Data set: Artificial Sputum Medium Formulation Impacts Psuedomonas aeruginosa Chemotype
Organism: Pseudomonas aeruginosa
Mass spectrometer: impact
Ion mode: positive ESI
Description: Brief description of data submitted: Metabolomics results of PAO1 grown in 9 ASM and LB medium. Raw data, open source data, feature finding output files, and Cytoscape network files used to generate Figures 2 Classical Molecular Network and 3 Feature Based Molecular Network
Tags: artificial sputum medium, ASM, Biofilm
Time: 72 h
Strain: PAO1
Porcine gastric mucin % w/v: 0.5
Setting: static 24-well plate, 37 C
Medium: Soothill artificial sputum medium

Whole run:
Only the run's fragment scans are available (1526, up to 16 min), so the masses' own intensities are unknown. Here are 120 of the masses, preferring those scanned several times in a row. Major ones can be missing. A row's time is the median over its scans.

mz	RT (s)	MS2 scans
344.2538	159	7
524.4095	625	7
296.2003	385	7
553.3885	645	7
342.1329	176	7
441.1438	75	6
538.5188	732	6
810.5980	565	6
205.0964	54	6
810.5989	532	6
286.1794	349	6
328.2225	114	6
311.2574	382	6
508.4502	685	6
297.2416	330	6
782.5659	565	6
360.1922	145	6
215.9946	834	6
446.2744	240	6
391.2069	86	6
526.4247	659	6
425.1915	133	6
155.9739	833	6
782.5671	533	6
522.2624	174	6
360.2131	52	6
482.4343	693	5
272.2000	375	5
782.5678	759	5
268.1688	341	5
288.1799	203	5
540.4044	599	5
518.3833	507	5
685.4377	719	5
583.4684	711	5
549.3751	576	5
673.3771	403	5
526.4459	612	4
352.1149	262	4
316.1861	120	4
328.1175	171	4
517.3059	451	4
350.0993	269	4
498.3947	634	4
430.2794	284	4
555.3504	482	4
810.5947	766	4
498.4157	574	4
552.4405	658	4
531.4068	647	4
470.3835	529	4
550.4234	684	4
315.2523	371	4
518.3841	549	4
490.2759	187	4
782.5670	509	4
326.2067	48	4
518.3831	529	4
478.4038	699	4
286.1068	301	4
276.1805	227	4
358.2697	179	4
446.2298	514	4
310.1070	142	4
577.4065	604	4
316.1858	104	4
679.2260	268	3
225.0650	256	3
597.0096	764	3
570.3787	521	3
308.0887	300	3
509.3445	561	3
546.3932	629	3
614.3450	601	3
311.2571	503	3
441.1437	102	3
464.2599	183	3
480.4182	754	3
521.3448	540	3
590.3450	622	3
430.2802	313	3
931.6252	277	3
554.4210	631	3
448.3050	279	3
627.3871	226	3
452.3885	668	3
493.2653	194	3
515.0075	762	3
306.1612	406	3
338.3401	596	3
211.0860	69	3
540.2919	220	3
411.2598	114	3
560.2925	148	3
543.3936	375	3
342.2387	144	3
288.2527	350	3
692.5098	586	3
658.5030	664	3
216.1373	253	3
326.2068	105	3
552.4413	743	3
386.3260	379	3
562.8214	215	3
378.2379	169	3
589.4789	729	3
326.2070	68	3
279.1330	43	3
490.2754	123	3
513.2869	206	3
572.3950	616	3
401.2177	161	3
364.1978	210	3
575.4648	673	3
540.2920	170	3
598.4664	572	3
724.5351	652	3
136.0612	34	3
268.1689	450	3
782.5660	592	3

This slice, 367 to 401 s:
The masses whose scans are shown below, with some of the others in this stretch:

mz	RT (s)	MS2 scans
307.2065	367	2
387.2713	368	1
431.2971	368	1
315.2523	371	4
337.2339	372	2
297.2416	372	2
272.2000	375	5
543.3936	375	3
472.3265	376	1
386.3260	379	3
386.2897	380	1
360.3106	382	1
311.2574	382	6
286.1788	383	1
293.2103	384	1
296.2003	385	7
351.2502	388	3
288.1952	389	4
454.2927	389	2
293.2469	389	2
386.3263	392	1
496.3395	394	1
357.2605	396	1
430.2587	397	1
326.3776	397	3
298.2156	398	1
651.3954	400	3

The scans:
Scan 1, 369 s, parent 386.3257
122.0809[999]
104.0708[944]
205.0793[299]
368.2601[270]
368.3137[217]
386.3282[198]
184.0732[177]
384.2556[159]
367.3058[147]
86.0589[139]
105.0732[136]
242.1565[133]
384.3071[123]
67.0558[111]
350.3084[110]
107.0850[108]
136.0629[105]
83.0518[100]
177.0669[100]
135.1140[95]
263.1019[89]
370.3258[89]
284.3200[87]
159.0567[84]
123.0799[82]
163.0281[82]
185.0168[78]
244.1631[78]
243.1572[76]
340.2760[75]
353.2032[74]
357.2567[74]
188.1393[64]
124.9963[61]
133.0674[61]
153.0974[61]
Ion formula C22H44NO4+; adduct and structure open.
Fragment ions: m/z 386.3282 C22H44NO4+ (precursor); m/z 368.3137 C22H42NO3+ loss of H2O; m/z 123.0799 C8H11O+; m/z 122.0809 C4H12NO3+; m/z 107.0850 C8H11+; m/z 104.0708 C4H10NO2+

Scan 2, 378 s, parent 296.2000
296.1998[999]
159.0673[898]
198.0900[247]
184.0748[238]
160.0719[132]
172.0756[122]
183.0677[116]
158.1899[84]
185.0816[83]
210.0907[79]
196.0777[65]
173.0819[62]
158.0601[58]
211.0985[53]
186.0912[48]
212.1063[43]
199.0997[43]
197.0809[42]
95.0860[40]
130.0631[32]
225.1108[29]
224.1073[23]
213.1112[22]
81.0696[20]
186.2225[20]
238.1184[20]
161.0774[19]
Ion formula C20H26NO+; adduct and structure open. Class: Quinolines and derivatives.
Fragment ions: m/z 296.1998 C20H26NO+ (precursor); m/z 212.1063 C14H14NO+ loss of C6H12; m/z 210.0907 C14H12NO+ loss of C6H14; m/z 198.0900 C13H12NO+ loss of C7H14; m/z 186.0912 C12H12NO+; m/z 184.0748 C12H10NO+; m/z 183.0677 C12H9NO+•; m/z 172.0756 C11H10NO+; m/z 159.0673 C10H9NO+•; m/z 158.0601 C10H8NO+; m/z 95.0860 C7H11+

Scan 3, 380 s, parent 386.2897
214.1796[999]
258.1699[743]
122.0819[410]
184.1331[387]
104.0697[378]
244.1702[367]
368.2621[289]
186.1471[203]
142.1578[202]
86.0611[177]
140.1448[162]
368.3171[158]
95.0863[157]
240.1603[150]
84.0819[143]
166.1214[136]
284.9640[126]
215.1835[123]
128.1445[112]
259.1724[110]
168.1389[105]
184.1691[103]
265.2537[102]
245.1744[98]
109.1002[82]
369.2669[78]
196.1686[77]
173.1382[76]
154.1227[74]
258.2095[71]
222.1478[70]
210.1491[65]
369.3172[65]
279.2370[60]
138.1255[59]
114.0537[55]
By mass alone: 168.1389 C10H18NO+, 154.1227 C9H16NO+, 109.1002 C8H13+, 104.0697 C4H10NO2+. Formula: undetermined. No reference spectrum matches.

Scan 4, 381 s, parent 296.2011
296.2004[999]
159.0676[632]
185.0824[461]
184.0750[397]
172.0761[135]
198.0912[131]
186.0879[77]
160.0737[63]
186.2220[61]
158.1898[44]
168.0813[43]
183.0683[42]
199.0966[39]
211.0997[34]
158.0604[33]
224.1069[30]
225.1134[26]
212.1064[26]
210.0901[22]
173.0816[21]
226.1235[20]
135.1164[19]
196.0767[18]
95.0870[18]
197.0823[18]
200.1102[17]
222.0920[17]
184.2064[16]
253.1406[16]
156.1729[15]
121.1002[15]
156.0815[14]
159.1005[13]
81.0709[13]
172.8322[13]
Tentative formulas, best first: C20H26NO+, score 0.53. The first would be C20H25NO as [M+H]+. If C20H26NO+: assigned product ions: 224.1069 C15H14NO+, 212.1064 C14H14NO+, 198.0912 C13H12NO+, 184.0750 C12H10NO+, 172.0761 C11H10NO+, 168.0813 C12H10N+, 158.0604 C10H8NO+. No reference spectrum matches.

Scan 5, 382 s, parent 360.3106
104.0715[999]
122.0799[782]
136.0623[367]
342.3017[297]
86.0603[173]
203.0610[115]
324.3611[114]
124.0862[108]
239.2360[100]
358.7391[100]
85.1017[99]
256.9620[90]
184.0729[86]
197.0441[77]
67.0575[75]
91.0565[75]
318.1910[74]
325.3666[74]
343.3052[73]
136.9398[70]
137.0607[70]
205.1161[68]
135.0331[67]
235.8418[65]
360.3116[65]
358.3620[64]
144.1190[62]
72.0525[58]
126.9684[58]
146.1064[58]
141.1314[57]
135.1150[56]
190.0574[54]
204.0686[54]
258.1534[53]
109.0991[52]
Ion formula probably C20H42NO4+.

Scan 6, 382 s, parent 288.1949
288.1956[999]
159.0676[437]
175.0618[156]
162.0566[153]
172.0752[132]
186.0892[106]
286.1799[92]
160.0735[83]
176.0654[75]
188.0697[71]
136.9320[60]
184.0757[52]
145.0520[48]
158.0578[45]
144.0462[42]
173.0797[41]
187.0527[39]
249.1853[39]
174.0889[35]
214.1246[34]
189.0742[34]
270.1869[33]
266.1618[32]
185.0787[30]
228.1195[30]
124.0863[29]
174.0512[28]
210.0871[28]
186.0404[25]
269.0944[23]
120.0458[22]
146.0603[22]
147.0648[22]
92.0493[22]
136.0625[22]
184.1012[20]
Ion formula C18H26NO2+; adduct and structure open. Class: Quinolines and derivatives. A better scan would help confirm this.
Fragment ions: m/z 288.1956 C18H26NO2+ (precursor); m/z 249.1853 C16H25O2+ loss of C2HN; m/z 188.0697 C11H10NO2+; m/z 175.0618 C10H9NO2+•; m/z 172.0752 C11H10NO+; m/z 159.0676 C10H9NO+•; m/z 146.0603 C9H8NO+; m/z 145.0520 C9H7NO+•; m/z 92.0493 C6H6N+

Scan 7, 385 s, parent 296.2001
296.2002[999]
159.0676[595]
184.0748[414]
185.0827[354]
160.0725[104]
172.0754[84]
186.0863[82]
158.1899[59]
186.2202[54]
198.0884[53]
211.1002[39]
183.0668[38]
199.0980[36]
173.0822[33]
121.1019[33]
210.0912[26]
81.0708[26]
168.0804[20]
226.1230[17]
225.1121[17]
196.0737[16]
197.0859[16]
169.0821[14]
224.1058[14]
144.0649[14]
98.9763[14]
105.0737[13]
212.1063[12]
Tentative formulas, best first: C20H26NO+, score 0.88. The first would be C20H25NO as [M+H]+. If C20H26NO+: assigned ions: 210.0912 C14H12NO+, 184.0748 C12H10NO+, 172.0754 C11H10NO+, 121.1019 C9H13+. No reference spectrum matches.

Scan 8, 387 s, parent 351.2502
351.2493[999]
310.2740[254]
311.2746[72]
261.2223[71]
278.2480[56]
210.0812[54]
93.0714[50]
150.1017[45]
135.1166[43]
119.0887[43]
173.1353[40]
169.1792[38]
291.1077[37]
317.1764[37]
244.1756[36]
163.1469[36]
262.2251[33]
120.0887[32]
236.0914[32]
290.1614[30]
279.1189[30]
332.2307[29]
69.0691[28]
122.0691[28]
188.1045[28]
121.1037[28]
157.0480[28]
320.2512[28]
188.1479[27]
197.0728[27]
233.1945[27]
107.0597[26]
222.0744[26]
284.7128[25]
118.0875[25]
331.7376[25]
By mass alone: 150.1017 C8H12N3+, 135.1166 C10H15+, 107.0597 C6H7N2+, 69.0691 C5H9+. Formula: undetermined. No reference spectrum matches.

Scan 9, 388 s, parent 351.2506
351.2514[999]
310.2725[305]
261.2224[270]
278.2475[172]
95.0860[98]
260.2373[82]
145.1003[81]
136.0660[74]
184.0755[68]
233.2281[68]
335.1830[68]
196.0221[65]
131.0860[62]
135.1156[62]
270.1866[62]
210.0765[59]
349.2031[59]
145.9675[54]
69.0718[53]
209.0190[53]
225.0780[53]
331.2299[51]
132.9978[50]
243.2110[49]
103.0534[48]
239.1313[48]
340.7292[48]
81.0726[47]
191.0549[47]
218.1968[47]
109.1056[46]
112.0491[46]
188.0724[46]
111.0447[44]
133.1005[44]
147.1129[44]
By mass alone: 147.1129 C6H15N2O2+, 145.1003 C11H13+, 133.1005 C10H13+, 131.0860 C10H11+, 111.0447 C6H7O2+, 103.0534 C8H7+, 95.0860 C7H11+. Formula: undetermined. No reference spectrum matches.

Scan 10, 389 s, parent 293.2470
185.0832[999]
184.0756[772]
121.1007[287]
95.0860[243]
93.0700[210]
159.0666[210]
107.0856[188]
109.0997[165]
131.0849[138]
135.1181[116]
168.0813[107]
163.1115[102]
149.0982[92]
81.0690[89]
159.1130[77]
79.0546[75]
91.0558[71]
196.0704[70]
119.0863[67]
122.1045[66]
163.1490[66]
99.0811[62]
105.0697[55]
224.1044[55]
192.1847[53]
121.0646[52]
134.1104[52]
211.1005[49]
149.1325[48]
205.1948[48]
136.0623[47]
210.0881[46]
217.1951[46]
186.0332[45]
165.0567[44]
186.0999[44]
By mass alone: 121.1007 C9H13+, 107.0856 C8H11+, 105.0697 C8H9+, 99.0811 C6H11O+, 95.0860 C7H11+, 93.0700 C7H9+, 81.0690 C6H9+, 79.0546 C6H7+. Formula: undetermined. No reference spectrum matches.

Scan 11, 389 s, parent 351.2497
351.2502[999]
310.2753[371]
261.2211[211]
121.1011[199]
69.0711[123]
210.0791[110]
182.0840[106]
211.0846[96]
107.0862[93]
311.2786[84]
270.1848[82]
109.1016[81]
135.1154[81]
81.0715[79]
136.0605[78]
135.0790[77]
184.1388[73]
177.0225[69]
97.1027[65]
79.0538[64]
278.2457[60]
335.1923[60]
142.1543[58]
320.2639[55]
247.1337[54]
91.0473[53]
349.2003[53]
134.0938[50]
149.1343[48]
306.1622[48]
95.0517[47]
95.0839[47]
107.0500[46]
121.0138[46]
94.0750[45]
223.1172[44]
By mass alone: 121.1011 C9H13+, 109.1016 C8H13+, 107.0862 C8H11+, 79.0538 C6H7+. Formula: undetermined. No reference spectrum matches.

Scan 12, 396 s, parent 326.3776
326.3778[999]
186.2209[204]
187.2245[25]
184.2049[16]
[M]+ of C22H48N; probably Didecyl-dimethylammonium, CCCCCCCCCC[N+](C)(C)CCCCCCCCCC or a near isomer. Class: Organonitrogen compounds.
Fragment ions: m/z 326.3778 C22H48N+ (precursor); m/z 186.2209 C12H28N+; m/z 184.2049 C12H26N+

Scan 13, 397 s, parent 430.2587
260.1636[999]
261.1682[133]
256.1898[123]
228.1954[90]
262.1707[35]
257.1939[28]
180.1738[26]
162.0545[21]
Tentative formulas, best first: C25H36NO5+, score 0.34. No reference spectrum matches.

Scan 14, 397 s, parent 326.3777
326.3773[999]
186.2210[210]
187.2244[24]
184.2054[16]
[M]+ of C22H48N; probably Didecyl-dimethylammonium, CCCCCCCCCC[N+](C)(C)CCCCCCCCCC or a near isomer. Class: Organonitrogen compounds.
Fragment ions: m/z 326.3773 C22H48N+ (precursor); m/z 186.2210 C12H28N+; m/z 184.2054 C12H26N+

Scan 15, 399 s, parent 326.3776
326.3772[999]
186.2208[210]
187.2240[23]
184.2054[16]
[M]+ of C22H48N; probably Didecyl-dimethylammonium, CCCCCCCCCC[N+](C)(C)CCCCCCCCCC or a near isomer. Class: Organonitrogen compounds.
Fragment ions: m/z 326.3772 C22H48N+ (precursor); m/z 186.2208 C12H28N+; m/z 184.2054 C12H26N+

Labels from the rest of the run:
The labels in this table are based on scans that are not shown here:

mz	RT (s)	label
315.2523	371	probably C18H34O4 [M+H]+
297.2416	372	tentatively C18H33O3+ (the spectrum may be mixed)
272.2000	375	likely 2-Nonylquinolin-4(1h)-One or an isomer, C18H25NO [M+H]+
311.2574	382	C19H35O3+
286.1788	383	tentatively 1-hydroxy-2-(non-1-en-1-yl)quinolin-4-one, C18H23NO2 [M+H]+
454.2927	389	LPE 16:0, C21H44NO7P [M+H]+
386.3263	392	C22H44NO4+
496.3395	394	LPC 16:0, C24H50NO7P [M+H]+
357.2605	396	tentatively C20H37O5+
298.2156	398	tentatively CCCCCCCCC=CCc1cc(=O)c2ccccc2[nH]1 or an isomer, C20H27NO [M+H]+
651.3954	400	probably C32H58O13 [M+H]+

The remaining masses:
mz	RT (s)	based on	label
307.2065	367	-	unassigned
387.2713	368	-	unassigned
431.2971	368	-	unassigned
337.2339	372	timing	probably [M+Na]+ of the molecule that gives 315.2523 (C18H34O4)
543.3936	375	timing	probably [2M+H]+ of the molecule that gives 272.2000 (likely 2-Nonylquinolin-4(1h)-One or an isomer)
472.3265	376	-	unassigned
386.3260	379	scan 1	C22H44NO4+
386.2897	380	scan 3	unassigned
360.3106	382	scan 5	tentatively C20H42NO4+
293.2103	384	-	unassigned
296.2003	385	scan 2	C20H26NO+
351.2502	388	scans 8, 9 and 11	unassigned
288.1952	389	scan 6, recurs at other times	probably C18H26NO2+ (perhaps background, or a peak's tail)
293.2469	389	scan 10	unassigned
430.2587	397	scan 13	unassigned
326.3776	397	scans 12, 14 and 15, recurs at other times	likely Didecyl-dimethylammonium or an isomer, C22H48N [M]+, usually a lab contaminant (perhaps background, or a peak's tail)

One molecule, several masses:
- At 371 s, 2 masses probably come from one molecule, C18H34O4: 315.2523 [M+H]+ and 337.2339 [M+Na]+.
- At 375 s, 2 masses probably come from one molecule, likely 2-Nonylquinolin-4(1h)-One or an isomer (C18H25NO): 272.2000 [M+H]+ and 543.3936 [2M+H]+.